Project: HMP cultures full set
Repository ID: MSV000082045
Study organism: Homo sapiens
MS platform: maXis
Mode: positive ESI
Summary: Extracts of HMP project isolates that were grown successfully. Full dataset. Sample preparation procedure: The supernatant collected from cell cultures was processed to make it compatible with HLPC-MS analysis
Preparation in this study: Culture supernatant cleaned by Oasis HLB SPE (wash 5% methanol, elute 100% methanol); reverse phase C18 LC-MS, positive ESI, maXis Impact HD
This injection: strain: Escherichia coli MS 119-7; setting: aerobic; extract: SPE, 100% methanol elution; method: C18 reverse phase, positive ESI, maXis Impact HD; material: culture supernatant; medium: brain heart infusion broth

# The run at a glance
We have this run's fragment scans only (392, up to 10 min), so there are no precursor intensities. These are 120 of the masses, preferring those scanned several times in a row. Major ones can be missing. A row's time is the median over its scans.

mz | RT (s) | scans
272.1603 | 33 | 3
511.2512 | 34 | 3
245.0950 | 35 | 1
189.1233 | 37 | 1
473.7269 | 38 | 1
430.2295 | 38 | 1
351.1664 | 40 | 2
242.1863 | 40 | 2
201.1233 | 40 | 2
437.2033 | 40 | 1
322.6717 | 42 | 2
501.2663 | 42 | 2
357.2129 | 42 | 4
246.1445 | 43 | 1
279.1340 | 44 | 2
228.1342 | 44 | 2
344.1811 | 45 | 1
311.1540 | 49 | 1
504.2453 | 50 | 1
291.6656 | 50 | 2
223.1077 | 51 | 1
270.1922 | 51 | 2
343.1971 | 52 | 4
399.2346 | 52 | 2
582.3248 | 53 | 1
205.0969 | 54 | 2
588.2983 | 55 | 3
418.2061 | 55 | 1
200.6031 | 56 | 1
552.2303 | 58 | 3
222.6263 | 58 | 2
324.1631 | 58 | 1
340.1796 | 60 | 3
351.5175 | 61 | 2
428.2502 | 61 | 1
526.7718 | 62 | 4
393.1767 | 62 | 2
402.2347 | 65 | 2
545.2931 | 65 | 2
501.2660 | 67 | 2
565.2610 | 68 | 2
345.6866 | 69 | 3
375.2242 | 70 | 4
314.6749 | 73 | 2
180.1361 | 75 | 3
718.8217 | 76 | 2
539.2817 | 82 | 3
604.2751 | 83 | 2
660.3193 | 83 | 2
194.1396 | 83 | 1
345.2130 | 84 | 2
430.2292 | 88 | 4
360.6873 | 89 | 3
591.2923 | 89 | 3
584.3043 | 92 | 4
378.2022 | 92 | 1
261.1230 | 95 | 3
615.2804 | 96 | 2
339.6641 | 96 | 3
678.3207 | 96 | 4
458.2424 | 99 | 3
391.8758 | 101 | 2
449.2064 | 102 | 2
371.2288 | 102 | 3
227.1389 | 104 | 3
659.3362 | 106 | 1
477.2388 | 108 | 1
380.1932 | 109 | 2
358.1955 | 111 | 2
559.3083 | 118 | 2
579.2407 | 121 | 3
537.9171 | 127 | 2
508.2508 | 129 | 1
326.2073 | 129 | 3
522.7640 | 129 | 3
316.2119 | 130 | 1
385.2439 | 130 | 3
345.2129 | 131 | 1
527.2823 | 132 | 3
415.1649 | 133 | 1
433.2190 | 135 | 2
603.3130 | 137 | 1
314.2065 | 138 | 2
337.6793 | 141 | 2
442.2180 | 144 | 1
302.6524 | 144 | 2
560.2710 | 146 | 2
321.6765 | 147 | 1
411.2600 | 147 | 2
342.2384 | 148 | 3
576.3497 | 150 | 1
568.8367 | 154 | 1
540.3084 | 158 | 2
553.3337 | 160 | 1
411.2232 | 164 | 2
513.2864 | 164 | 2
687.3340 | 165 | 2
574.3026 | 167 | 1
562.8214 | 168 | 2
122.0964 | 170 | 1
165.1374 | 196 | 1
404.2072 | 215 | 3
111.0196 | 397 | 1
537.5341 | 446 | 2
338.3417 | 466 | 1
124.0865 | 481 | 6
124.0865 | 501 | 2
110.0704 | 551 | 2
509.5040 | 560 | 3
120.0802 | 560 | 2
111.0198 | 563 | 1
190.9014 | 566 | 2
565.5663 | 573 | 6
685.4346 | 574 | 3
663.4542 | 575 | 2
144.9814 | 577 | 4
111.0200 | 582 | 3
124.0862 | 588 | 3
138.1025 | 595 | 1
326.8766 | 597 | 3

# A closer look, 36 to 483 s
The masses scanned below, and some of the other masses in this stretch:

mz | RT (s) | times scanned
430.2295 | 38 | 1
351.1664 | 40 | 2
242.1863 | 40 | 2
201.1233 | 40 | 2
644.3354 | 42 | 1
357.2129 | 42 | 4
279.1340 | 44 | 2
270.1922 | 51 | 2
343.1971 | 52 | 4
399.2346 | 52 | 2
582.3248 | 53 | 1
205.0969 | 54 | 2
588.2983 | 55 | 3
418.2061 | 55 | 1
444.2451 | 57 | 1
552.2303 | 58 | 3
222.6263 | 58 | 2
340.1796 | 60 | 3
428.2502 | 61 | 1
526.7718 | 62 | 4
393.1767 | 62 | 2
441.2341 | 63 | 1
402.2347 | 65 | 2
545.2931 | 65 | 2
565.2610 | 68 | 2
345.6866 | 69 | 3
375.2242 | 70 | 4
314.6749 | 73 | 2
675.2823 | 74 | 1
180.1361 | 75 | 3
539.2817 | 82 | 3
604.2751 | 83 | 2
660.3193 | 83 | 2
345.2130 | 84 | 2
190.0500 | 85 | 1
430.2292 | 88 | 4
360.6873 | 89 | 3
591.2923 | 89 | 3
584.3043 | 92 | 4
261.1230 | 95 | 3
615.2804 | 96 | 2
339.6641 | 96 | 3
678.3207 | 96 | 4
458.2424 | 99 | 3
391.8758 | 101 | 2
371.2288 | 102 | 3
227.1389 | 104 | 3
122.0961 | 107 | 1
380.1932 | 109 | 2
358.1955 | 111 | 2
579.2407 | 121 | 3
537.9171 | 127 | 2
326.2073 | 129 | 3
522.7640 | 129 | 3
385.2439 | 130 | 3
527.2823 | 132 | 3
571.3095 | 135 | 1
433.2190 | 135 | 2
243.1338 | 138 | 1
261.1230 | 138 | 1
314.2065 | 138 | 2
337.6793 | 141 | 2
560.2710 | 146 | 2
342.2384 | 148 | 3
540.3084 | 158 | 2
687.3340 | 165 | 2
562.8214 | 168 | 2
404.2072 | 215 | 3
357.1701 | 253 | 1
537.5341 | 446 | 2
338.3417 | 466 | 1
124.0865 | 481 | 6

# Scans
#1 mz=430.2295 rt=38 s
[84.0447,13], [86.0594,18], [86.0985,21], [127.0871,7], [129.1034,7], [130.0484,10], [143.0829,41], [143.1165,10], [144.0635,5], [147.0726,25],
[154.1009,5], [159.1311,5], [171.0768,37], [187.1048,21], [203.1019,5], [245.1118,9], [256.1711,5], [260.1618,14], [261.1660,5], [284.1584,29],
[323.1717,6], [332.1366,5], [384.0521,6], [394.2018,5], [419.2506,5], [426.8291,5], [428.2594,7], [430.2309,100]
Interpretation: Tentative composition C18H32N5O7+. Confidence 0.58.
Assigned peaks:
- 430.2309 C18H32N5O7+ (precursor)
- 323.1717 C15H23N4O4+
- 284.1584 C13H22N3O4+
- 245.1118 C10H17N2O5+
- 203.1019 C8H15N2O4+
- 171.0768 C7H11N2O3+
- 143.1165 C7H15N2O+
- 127.0871 C6H11N2O+
- 86.0594 C4H8NO+
- 84.0447 C4H6NO+

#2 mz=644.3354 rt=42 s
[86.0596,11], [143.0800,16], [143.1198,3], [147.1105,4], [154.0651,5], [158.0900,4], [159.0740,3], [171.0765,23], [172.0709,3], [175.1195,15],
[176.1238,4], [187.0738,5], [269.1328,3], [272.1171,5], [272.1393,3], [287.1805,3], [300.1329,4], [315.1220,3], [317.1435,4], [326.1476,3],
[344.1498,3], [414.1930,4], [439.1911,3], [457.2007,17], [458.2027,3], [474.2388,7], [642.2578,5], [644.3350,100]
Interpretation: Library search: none. No formula scored well. By mass alone: 86.0596 C4H8NO+.

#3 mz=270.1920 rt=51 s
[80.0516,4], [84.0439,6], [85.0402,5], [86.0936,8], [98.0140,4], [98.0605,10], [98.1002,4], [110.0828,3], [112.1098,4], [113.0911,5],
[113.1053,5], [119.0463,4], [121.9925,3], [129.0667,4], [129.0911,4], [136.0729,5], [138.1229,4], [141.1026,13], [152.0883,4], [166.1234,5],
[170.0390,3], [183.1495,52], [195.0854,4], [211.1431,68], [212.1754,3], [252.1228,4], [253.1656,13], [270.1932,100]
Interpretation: Tentative composition C12H24N5O2+. Confidence 0.75.
Ranked candidates for C12H23N5O2 [M+H]+:
- cyclo(L-Leu-Arg), CC(C)CC1NC(=O)C(CCCNC(=N)N)NC1=O 0.15
- something else 0.85
Assigned peaks:
- 270.1932 C12H24N5O2+ (precursor)
- 253.1656 C12H21N4O2+ (NH3 lost)
- 212.1754 C11H22N3O+ (CH2N2O lost)
- 211.1431 C11H19N2O2+ (CH5N3 lost)
- 183.1495 C10H19N2O+ (C2H5N3O lost)
- 166.1234 C10H16NO+
- 141.1026 C7H13N2O+
- 129.0911 C7H13O2+
- 129.0667 C5H9N2O2+
- 98.0605 C5H8NO+
- 85.0402 C3H5N2O+
- 84.0439 C4H6NO+

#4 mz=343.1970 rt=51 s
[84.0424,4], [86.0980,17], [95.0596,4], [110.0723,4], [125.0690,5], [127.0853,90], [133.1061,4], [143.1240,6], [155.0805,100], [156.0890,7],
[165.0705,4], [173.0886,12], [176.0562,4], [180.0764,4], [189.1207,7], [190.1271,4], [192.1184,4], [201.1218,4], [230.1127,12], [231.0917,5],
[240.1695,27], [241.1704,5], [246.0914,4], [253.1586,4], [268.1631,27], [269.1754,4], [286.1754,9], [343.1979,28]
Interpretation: C15H27N4O5+; most likely C15H26N4O5 as [M+H]+. No structure assigned. Confidence 0.94.
Ranked candidates for C15H26N4O5 [M+H]+:
- CC(C)CC(NC(=O)C1CCCN1C(=O)CN)C(=O)NCC(=O)O (in silico) 0.11
- something else 0.89
Assigned peaks:
- 343.1979 C15H27N4O5+ (precursor)
- 286.1754 C13H24N3O4+ (C2H3NO lost)
- 268.1631 C13H22N3O3+ (C2H5NO2 lost)
- 240.1695 C12H22N3O2+
- 230.1127 C9H16N3O4+
- 201.1218 C9H17N2O3+
- 180.0764 C8H10N3O2+
- 155.0805 C7H11N2O2+
- 127.0853 C6H11N2O+

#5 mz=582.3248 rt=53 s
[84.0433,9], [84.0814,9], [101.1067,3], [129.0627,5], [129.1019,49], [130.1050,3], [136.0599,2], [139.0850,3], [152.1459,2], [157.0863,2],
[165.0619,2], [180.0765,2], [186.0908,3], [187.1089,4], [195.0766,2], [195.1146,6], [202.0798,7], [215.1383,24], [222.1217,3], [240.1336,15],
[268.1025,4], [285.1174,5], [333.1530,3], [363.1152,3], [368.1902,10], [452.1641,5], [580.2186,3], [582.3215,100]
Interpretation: C26H44N7O8+; most likely C26H43N7O8 as [M+H]+. No structure assigned. Confidence 0.93. Likely class: Polypeptides.
Assigned peaks:
- 582.3215 C26H44N7O8+ (precursor)
- 363.1152 C17H19N2O7+
- 285.1174 C11H17N4O5+
- 240.1336 C11H18N3O3+
- 215.1383 C10H19N2O3+
- 195.0766 C9H11N2O3+
- 186.0908 C12H12NO+
- 180.0765 C8H10N3O2+
- 157.0863 C8H13O3+
- 136.0599 C4H10NO4+
- 129.1019 C6H13N2O+
- 101.1067 C5H13N2+
- 84.0814 C5H10N+
- 84.0433 C4H6NO+

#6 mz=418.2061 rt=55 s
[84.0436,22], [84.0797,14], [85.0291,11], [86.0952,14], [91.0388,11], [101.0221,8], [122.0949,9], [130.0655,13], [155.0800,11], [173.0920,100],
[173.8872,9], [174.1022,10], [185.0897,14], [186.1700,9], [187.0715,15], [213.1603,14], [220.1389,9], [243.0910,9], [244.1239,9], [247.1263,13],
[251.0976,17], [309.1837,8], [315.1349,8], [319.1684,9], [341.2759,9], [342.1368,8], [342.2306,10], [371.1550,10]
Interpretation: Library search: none. No formula scored well. By mass alone: 130.0655 C9H8N+, 91.0388 C3H7O3+, 86.0952 C5H12N+, 85.0291 C4H5O2+, 84.0797 C5H10N+.

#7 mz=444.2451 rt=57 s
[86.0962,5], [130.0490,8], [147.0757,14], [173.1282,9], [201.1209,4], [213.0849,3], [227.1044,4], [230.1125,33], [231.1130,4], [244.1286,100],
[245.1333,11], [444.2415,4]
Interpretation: C19H34N5O7+; most likely C19H33N5O7 as [M+H]+. No structure assigned. Confidence 0.97.
Ranked candidates for C19H33N5O7 [M+H]+:
- CCC(C)C(NC(=O)C(N)CO)C(=O)N1CCCC1C(=O)NC(CCC(N)=O)C(=O)O (in silico) 0.13
- CC(C)CC(NC(=O)C(N)CO)C(=O)N1CCCC1C(=O)NC(CCC(N)=O)C(=O)O (in silico) 0.06
- something else 0.81
Assigned peaks:
- 444.2415 C19H34N5O7+ (precursor)
- 244.1286 C10H18N3O4+
- 230.1125 C9H16N3O4+
- 173.1282 C8H17N2O2+
- 147.0757 C5H11N2O3+
- 130.0490 C5H8NO3+
- 86.0962 C5H12N+

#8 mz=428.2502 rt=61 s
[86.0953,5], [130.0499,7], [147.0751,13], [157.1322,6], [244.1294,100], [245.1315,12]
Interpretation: C19H34N5O6+; most likely C19H33N5O6 as [M+H]+. No structure assigned. Confidence 1.00.
Ranked candidates for C19H33N5O6 [M+H]+:
- CCC(C)C(NC(=O)C(C)N)C(=O)N1CCCC1C(=O)NC(CCC(N)=O)C(=O)O (in silico) 0.14
- CC(C)CC(NC(=O)C(C)N)C(=O)N1CCCC1C(=O)NC(CCC(N)=O)C(=O)O (in silico) 0.09
- something else 0.77
Assigned peaks:
- 244.1294 C10H18N3O4+
- 157.1322 C8H17N2O+
- 147.0751 C5H11N2O3+
- 130.0499 C5H8NO3+
- 86.0953 C5H12N+

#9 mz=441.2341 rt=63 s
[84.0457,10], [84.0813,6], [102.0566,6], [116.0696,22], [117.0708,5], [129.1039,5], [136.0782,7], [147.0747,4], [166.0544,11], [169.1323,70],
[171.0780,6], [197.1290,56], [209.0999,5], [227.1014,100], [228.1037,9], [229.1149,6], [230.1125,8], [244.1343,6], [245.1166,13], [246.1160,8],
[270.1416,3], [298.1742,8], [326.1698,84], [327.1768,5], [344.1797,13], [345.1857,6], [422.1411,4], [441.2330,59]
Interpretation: C20H33N4O7+; most likely C20H32N4O7 as [M+H]+. No structure assigned. Confidence 0.95.
Ranked candidates for C20H32N4O7 [M+H]+:
- CC(C)C(NC(=O)C1CCCN1)C(=O)NC(CCC(=O)O)C(=O)N1CCCC1C(=O)O (in silico) 0.22
- something else 0.78
Assigned peaks:
- 441.2330 C20H33N4O7+ (precursor)
- 344.1797 C15H26N3O6+ (C5H7NO lost)
- 326.1698 C15H24N3O5+
- 298.1742 C14H24N3O4+
- 245.1166 C15H17O3+
- 244.1343 C15H18NO2+
- 230.1125 C9H16N3O4+
- 229.1149 C5H17N4O6+
- 227.1014 C10H15N2O4+
- 197.1290 C10H17N2O2+
- 169.1323 C9H17N2O+
- 116.0696 C5H10NO2+
- 84.0813 C5H10N+

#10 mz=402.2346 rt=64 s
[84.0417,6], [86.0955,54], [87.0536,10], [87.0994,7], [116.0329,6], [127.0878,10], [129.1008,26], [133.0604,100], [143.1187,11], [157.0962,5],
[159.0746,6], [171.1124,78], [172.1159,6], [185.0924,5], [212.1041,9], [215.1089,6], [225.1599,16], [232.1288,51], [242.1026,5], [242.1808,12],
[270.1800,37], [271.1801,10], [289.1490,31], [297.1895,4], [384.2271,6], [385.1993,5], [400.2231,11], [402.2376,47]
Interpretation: C17H32N5O6+; most likely C17H31N5O6 as [M+H]+. No structure assigned. Confidence 0.97. Likely class: Polypeptides.
Ranked candidates for C17H31N5O6 [M+H]+:
- CCC(C)C(N)C(=O)NCC(=O)NC(C(=O)NC(CC(N)=O)C(=O)O)C(C)C (in silico) 0.07
- CC(C)CC(N)C(=O)NCC(=O)NC(C(=O)NC(CC(N)=O)C(=O)O)C(C)C (in silico) 0.05
- something else 0.88
Assigned peaks:
- 402.2376 C17H32N5O6+ (precursor)
- 297.1895 C14H25N4O3+
- 289.1490 C11H21N4O5+
- 271.1801 C15H21N5+•
- 270.1800 C13H24N3O3+
- 242.1026 C11H16NO5+
- 232.1288 C9H18N3O4+
- 225.1599 C12H21N2O2+
- 185.0924 C8H13N2O3+
- 171.1124 C8H15N2O2+
- 157.0962 C7H13N2O2+
- 143.1187 C7H15N2O+
- 133.0604 C4H9N2O3+
- 116.0329 C4H6NO3+
- 86.0955 C5H12N+

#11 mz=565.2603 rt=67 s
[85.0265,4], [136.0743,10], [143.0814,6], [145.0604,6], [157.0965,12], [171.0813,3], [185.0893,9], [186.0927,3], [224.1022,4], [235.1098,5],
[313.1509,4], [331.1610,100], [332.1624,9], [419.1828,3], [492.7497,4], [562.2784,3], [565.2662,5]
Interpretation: C25H37N6O9+; most likely C25H36N6O9 as [M+H]+. No structure assigned. Confidence 0.94.
Ranked candidates for C25H36N6O9 [M+H]+:
- CC(N)C(=O)NC(Cc1ccc(O)cc1)C(=O)N1CCCC1C(=O)NC(CO)C(=O)NCC(=O)NC(C)C(=O)O (in silico) 0.10
- CC(NC(=O)CNC(=O)C(CO)NC(=O)C1CCCN1C(=O)C(C)NC(=O)C(N)Cc1ccc(O)cc1)C(=O)O (in silico) 0.03
- something else 0.87
Assigned peaks:
- 565.2662 C25H37N6O9+ (precursor)
- 331.1610 C13H23N4O6+
- 157.0965 C7H13N2O2+
- 145.0604 C5H9N2O3+
- 143.0814 C6H11N2O2+
- 136.0743 C8H10NO+

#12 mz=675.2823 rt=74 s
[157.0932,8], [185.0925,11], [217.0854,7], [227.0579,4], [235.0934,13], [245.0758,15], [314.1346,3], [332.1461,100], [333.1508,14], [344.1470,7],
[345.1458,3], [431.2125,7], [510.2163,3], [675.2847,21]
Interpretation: C27H43N6O14+; most likely C27H42N6O14 as [M+H]+. No structure assigned. Confidence 0.92.
Ranked candidates for C27H42N6O14 [M+H]+:
- CC(C)C(NC(=O)C(CC(=O)O)NC(=O)C(N)CCC(=O)O)C(=O)N1CCCC1C(=O)NC(CO)C(=O)NC(CCC(=O)O)C(=O)O (in silico) 0.11
- CC(C)C(NC(=O)C(CCC(=O)O)NC(=O)C(N)CC(=O)O)C(=O)N1CCCC1C(=O)NC(CO)C(=O)NC(CCC(=O)O)C(=O)O (in silico) 0.04
- something else 0.85
Assigned peaks:
- 675.2847 C27H43N6O14+ (precursor)
- 217.0854 C13H13O3+
- 185.0925 C8H13N2O3+

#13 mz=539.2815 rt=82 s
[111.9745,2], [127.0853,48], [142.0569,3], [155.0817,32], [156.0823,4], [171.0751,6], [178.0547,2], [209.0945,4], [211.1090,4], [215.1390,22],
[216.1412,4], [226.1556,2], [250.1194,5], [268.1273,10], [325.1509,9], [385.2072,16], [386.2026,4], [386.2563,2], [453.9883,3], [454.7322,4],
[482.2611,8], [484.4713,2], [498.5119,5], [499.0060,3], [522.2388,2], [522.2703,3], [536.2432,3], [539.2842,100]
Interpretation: C24H39N6O8+; most likely C24H38N6O8 as [M+H]+. No structure assigned. Confidence 0.93.
Ranked candidates for C24H38N6O8 [M+H]+:
- CC(C)C(NC(=O)C1CCCN1C(=O)CNC(=O)C1CC(O)CN1C(=O)C1CCCN1C(=O)CN)C(=O)O (in silico) 0.21
- something else 0.79
Assigned peaks:
- 539.2842 C24H39N6O8+ (precursor)
- 482.2611 C22H36N5O7+ (C2H3NO lost)
- 386.2563 C21H32N5O2+
- 386.2026 C16H28N5O6+
- 385.2072 C17H29N4O6+
- 325.1509 C14H21N4O5+
- 268.1273 C12H18N3O4+
- 215.1390 C10H19N2O3+
- 209.0945 C15H13O+
- 171.0751 C7H11N2O3+
- 155.0817 C7H11N2O2+
- 127.0853 C6H11N2O+

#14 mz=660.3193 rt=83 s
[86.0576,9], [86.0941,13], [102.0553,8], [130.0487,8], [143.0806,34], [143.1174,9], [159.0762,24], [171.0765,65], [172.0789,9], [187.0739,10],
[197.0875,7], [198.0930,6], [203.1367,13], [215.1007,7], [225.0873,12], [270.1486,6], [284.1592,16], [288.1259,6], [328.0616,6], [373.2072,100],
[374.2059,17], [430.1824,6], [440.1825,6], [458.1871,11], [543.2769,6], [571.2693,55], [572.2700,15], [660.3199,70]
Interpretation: C27H46N7O12+; most likely C27H45N7O12 as [M+H]+. No structure assigned. Confidence 0.93.
Assigned peaks:
- 660.3199 C27H46N7O12+ (precursor)
- 571.2693 C24H39N6O10+ (C3H7NO2 lost)
- 543.2769 C23H39N6O9+
- 458.1871 C18H28N5O9+
- 430.1824 C18H28N3O9+
- 374.2059 C20H28N3O4+
- 270.1486 C17H20NO2+
- 197.0875 C4H13N4O5+
- 187.0739 C12H11O2+
- 171.0765 C7H11N2O3+
- 159.0762 C6H11N2O3+
- 143.1174 C7H15N2O+
- 143.0806 C6H11N2O2+
- 130.0487 C5H8NO3+
- 102.0553 C4H8NO2+

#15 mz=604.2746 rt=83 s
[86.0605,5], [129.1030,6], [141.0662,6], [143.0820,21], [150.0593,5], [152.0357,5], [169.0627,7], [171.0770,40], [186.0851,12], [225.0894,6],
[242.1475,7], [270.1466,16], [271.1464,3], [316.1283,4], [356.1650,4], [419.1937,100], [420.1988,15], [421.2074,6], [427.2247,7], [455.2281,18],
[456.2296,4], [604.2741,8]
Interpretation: C24H42N7O9S+; most likely C24H41N7O9S as [M+H]+. No structure assigned. Confidence 0.91.
Ranked candidates for C24H41N7O9S [M+H]+:
- CSCCC(NC(=O)C(NC(=O)CNC(=O)C1CC(O)CN1C(=O)C(CCC(N)=O)NC(=O)CN)C(C)C)C(=O)O (in silico) 0.19
- something else 0.81
Assigned peaks:
- 604.2741 C24H42N7O9S+ (precursor)
- 171.0770 C7H11N2O3+
- 143.0820 C6H11N2O2+
- 141.0662 C6H9N2O2+
- 129.1030 C6H13N2O+
- 86.0605 C4H8NO+

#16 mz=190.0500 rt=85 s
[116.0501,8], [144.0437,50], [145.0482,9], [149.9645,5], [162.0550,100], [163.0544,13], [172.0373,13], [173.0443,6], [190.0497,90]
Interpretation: [M+H]+ of C10H7NO3, probably Kynurenic acid, O=C(O)c1cc(=O)c2ccccc2[nH]1. Confidence 0.78.
Ranked candidates for C10H7NO3 [M+H]+:
- Kynurenic acid, O=C(O)c1cc(=O)c2ccccc2[nH]1 0.78
- 8-hydroxy-2-quinolinecarboxylic acid, O=C(O)c1ccc2cccc(O)c2n1 0.05
- something else 0.17
Assigned peaks:
- 190.0497 C10H8NO3+ (precursor)
- 162.0550 C9H8NO2+ (CO lost)
- 144.0437 C9H6NO+ (CH2O2 lost)
- 116.0501 C8H6N+ (C2H2O3 lost)

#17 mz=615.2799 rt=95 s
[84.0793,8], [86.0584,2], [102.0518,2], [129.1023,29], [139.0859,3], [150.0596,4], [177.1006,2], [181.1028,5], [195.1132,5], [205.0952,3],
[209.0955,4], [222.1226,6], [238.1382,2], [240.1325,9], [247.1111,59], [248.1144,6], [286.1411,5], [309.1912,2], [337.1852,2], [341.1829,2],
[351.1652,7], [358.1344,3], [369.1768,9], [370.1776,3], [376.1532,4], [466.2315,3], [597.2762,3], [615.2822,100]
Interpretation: C26H43N6O9S+; most likely C26H42N6O9S as [M+H]+. No structure assigned. Confidence 0.93.
Ranked candidates for C26H42N6O9S [M+H]+:
- CSCCC(NC(=O)C1CCCN1C(=O)C(CCC(=O)O)NC(=O)C(CCCCN)NC(=O)C1CCC(=O)N1)C(=O)O (in silico) 0.23
- something else 0.77
Assigned peaks:
- 615.2822 C26H43N6O9S+ (precursor)
- 358.1344 C13H20N5O7+
- 240.1325 C11H18N3O3+
- 222.1226 C11H16N3O2+
- 195.1132 C10H15N2O2+
- 139.0859 C7H11N2O+
- 129.1023 C6H13N2O+
- 84.0793 C5H10N+

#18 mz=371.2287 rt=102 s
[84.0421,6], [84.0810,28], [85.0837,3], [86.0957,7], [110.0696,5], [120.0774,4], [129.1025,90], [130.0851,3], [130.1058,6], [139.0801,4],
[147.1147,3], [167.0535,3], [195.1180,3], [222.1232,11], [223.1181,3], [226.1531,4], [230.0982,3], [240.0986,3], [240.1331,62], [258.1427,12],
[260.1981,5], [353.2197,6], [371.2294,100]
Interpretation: Composition C17H31N4O5+; not identified further. Confidence 1.00.
Ranked candidates:
- Glu-Lys-Leu, CC(C)CC(NC(=O)C(CCCCN)NC(=O)C(N)CCC(=O)O)C(=O)O as [M+H-H2O]+ 0.06
- CC(C)CC(NC(=O)C(CCCCN)NC(=O)C1CCC(=O)N1)C(=O)O as [M+H]+ (in silico) 0.04
- Glu-Lys-Ile, CCC(C)C(NC(=O)C(CCCCN)NC(=O)C(N)CCC(=O)O)C(=O)O as [M+H-H2O]+ 0.04
- something else 0.86
Assigned peaks:
- 371.2294 C17H31N4O5+ (precursor)
- 353.2197 C17H29N4O4+ (H2O lost)
- 258.1427 C11H20N3O4+
- 240.1331 C11H18N3O3+
- 226.1531 C11H20N3O2+
- 222.1232 C11H16N3O2+
- 129.1025 C6H13N2O+
- 86.0957 C5H12N+
- 84.0810 C5H10N+

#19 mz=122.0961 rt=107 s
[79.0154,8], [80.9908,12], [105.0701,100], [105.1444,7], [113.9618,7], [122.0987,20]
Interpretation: Composition C8H12N+; not identified further. Confidence 0.99.
Assigned peaks:
- 105.0701 C8H9+ (NH3 lost)

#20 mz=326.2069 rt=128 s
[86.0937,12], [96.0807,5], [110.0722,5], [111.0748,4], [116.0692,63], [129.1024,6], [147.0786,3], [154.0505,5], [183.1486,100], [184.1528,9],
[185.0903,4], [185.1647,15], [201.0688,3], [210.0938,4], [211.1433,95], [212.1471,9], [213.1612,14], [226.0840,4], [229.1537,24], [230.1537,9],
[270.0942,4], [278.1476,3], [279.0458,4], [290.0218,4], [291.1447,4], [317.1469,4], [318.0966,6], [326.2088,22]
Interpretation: C16H28N3O4+; most likely C16H27N3O4 as [M+H]+. No structure assigned. Confidence 0.95.
Ranked candidates for C16H27N3O4 [M+H]+:
- Pro-Ile-Pro, CCC(C)C(NC(=O)C1CCCN1)C(=O)N1CCCC1C(=O)O 0.47
- Pro-Leu-Pro, CC(C)CC(NC(=O)C1CCCN1)C(=O)N1CCCC1C(=O)O 0.14
- something else 0.39
Assigned peaks:
- 326.2088 C16H28N3O4+ (precursor)
- 230.1537 C15H20NO+
- 229.1537 C11H21N2O3+ (C5H7NO lost)
- 211.1433 C11H19N2O2+
- 185.1647 C10H21N2O+
- 183.1486 C10H19N2O+
- 154.0505 C7H8NO3+
- 129.1024 C6H13N2O+
- 116.0692 C5H10NO2+
- 96.0807 C6H10N+

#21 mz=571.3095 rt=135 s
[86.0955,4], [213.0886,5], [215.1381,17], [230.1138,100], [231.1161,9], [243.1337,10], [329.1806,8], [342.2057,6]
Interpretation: C25H43N6O9+; most likely C25H42N6O9 as [M+H]+. No structure assigned. Confidence 0.98.
Ranked candidates for C25H42N6O9 [M+H]+:
- CCC(C)C(NC(=O)C(N)CCC(=O)O)C(=O)NC(C(=O)N1CCCC1C(=O)NC(CC(N)=O)C(=O)O)C(C)C 0.49
- something else 0.51
Assigned peaks:
- 342.2057 C21H28NO3+
- 230.1138 C9H16N3O4+
- 215.1381 C10H19N2O3+
- 213.0886 C10H9N6+
- 86.0955 C5H12N+

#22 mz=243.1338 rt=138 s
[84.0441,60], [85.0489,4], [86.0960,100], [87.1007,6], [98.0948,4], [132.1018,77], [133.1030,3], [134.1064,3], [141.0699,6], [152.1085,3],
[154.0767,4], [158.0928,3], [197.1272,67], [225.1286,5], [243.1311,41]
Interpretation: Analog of Pyroglutamylvaline (CC(C)C(NC(=O)C1CCC(=O)N1)C(=O)O); mass difference +14.0157, +CH2. 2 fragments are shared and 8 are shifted. That gives C11H18N2O4 ([M+H]+). Suggests one more CH2 (methylated form or homolog). The formula is firmer than the structure.
Assigned peaks:
- 243.1311 C11H19N2O4+ (precursor)
- 197.1272 C10H17N2O2+ (CH2O2 lost)
- 132.1018 C6H14NO2+
- 86.0960 C5H12N+
- 84.0441 C4H6NO+

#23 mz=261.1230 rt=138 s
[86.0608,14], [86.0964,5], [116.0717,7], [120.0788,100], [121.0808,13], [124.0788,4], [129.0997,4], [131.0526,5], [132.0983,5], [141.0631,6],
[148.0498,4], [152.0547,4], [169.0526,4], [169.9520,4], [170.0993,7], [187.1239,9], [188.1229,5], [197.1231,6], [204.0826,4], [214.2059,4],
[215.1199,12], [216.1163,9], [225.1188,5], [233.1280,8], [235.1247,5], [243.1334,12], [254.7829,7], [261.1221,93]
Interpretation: C14H17N2O3+; most likely C14H16N2O3 as [M+H]+. No structure assigned. Confidence 0.94.
Assigned peaks:
- 261.1221 C14H17N2O3+ (precursor)
- 233.1280 C13H17N2O2+ (CO lost)
- 86.0964 C5H12N+
- 86.0608 C4H8NO+

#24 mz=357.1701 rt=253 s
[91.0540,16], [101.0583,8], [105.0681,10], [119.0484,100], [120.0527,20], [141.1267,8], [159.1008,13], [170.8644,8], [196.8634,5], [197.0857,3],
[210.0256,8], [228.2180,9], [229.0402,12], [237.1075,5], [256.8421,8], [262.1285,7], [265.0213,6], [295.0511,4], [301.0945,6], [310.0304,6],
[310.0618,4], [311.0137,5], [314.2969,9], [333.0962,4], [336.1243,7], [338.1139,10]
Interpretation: Tentative composition C21H25O5+. Confidence 0.63.
Assigned peaks:
- 159.1008 C8H15O3+
- 141.1267 C9H17O+
- 119.0484 C8H7O+
- 101.0583 C5H9O2+
- 91.0540 C7H7+

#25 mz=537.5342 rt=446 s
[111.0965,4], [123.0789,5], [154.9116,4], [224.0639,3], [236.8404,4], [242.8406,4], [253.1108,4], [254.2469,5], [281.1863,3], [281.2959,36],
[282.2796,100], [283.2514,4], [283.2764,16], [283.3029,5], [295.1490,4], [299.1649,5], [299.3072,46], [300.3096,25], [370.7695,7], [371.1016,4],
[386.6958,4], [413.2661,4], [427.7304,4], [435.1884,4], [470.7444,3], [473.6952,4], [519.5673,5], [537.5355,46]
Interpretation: [M+H]+ of C34H68N2O2; a weak lead is N-[2-(hexadecanoylamino)ethyl]hexadecanamide, CCCCCCCCCCCCCCCC(=O)NCCNC(=O)CCCCCCCCCCCCCCC or something close to it. A better scan would help confirm this. Confidence 0.63.
Assigned peaks:
- 537.5355 C34H69N2O2+ (precursor)
- 299.3072 C18H39N2O+
- 282.2796 C18H36NO+
- 281.2959 C18H37N2+
- 254.2469 C16H32NO+
- 123.0789 C8H11O+

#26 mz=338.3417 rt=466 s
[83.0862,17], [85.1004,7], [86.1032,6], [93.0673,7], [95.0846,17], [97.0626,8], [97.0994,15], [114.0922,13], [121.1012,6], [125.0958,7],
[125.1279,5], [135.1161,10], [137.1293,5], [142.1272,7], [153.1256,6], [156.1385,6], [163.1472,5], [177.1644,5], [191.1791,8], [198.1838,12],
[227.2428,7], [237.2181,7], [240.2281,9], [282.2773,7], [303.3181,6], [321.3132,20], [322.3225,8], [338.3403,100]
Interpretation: Tentatively the lipid FA 22:1 amide (C22H43NO, [M+H]+). Confidence 0.53.
Assigned peaks:
- 338.3403 C22H44NO+ (precursor)
- 321.3132 C22H41O+ (NH3 lost)
- 282.2773 C18H36NO+ (C4H8 lost)
- 198.1838 C12H24NO+
- 177.1644 C13H21+
- 163.1472 C12H19+
- 156.1385 C9H18NO+
- 135.1161 C10H15+
- 125.0958 C8H13O+
- 121.1012 C9H13+
- 114.0922 C6H12NO+
- 95.0846 C7H11+
- 85.1004 C6H13+
- 83.0862 C6H11+

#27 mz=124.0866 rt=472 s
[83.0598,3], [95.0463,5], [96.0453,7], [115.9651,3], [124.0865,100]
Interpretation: Composition C6H10N3+; not identified further.

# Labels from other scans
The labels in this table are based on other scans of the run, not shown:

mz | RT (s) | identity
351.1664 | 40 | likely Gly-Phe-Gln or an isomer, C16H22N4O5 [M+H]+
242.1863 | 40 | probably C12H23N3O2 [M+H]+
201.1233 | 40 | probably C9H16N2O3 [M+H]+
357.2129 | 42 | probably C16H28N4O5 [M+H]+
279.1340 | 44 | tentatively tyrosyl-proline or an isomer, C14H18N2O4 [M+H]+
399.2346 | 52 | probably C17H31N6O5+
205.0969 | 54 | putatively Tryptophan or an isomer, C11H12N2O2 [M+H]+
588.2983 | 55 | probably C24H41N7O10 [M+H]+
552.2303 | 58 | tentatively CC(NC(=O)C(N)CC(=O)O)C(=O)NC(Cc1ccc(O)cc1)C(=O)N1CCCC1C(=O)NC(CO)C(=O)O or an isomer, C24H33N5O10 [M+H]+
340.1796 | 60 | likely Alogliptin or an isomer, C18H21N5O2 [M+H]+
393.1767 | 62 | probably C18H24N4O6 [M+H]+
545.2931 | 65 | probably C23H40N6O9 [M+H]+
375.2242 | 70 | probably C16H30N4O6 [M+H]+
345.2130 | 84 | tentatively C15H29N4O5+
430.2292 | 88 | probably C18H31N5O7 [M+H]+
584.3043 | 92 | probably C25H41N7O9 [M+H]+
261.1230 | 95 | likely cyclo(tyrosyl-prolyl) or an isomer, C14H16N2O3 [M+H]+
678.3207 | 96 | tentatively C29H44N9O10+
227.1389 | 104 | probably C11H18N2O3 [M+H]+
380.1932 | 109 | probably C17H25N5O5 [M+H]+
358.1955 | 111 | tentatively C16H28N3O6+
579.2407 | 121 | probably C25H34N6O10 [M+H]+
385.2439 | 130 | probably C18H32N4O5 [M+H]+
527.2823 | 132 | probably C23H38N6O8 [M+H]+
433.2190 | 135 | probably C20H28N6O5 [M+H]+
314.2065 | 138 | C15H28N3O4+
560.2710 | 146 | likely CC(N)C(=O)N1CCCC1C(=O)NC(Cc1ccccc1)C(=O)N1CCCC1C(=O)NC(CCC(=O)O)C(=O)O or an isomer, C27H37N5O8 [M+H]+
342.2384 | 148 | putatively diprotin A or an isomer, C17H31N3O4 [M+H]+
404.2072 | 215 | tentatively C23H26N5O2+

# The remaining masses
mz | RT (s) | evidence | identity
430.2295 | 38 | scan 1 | tentatively C18H32N5O7+
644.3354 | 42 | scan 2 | unknown
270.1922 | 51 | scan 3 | tentatively C12H24N5O2+
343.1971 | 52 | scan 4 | probably C15H26N4O5 [M+H]+
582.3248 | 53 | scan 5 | probably C26H43N7O8 [M+H]+
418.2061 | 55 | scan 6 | unknown
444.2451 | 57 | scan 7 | probably C19H33N5O7 [M+H]+
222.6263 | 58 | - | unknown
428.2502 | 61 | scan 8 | probably C19H33N5O6 [M+H]+
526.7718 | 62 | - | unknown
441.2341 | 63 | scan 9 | probably C20H32N4O7 [M+H]+
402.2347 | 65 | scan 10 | probably C17H31N5O6 [M+H]+
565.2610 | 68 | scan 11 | probably C25H36N6O9 [M+H]+
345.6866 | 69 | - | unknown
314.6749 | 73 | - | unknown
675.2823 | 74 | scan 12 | probably C27H42N6O14 [M+H]+
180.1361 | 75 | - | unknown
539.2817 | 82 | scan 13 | probably C24H38N6O8 [M+H]+
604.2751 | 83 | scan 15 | probably C24H41N7O9S [M+H]+
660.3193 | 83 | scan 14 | probably C27H45N7O12 [M+H]+
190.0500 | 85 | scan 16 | likely Kynurenic acid, C10H7NO3 [M+H]+
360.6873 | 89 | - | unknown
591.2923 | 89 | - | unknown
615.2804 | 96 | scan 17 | probably C26H42N6O9S [M+H]+
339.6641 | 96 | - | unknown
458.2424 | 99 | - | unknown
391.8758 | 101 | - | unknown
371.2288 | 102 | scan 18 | C17H31N4O5+
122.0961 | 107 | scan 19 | C8H12N+
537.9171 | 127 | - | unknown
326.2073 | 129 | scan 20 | probably C16H27N3O4 [M+H]+
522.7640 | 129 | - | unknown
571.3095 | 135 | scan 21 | probably C25H42N6O9 [M+H]+
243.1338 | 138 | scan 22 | probably C11H18N2O4 [M+H]+
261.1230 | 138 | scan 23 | probably C14H16N2O3 [M+H]+
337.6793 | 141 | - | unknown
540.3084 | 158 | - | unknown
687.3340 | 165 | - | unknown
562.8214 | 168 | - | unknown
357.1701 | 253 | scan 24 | tentatively C21H25O5+
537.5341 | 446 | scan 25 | tentatively N-[2-(hexadecanoylamino)ethyl]hexadecanamide or an isomer, C34H68N2O2 [M+H]+, usually a lab contaminant
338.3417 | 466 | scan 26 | tentatively FA 22:1 amide, C22H43NO [M+H]+, usually a lab contaminant
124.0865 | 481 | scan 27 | probably C6H10N3+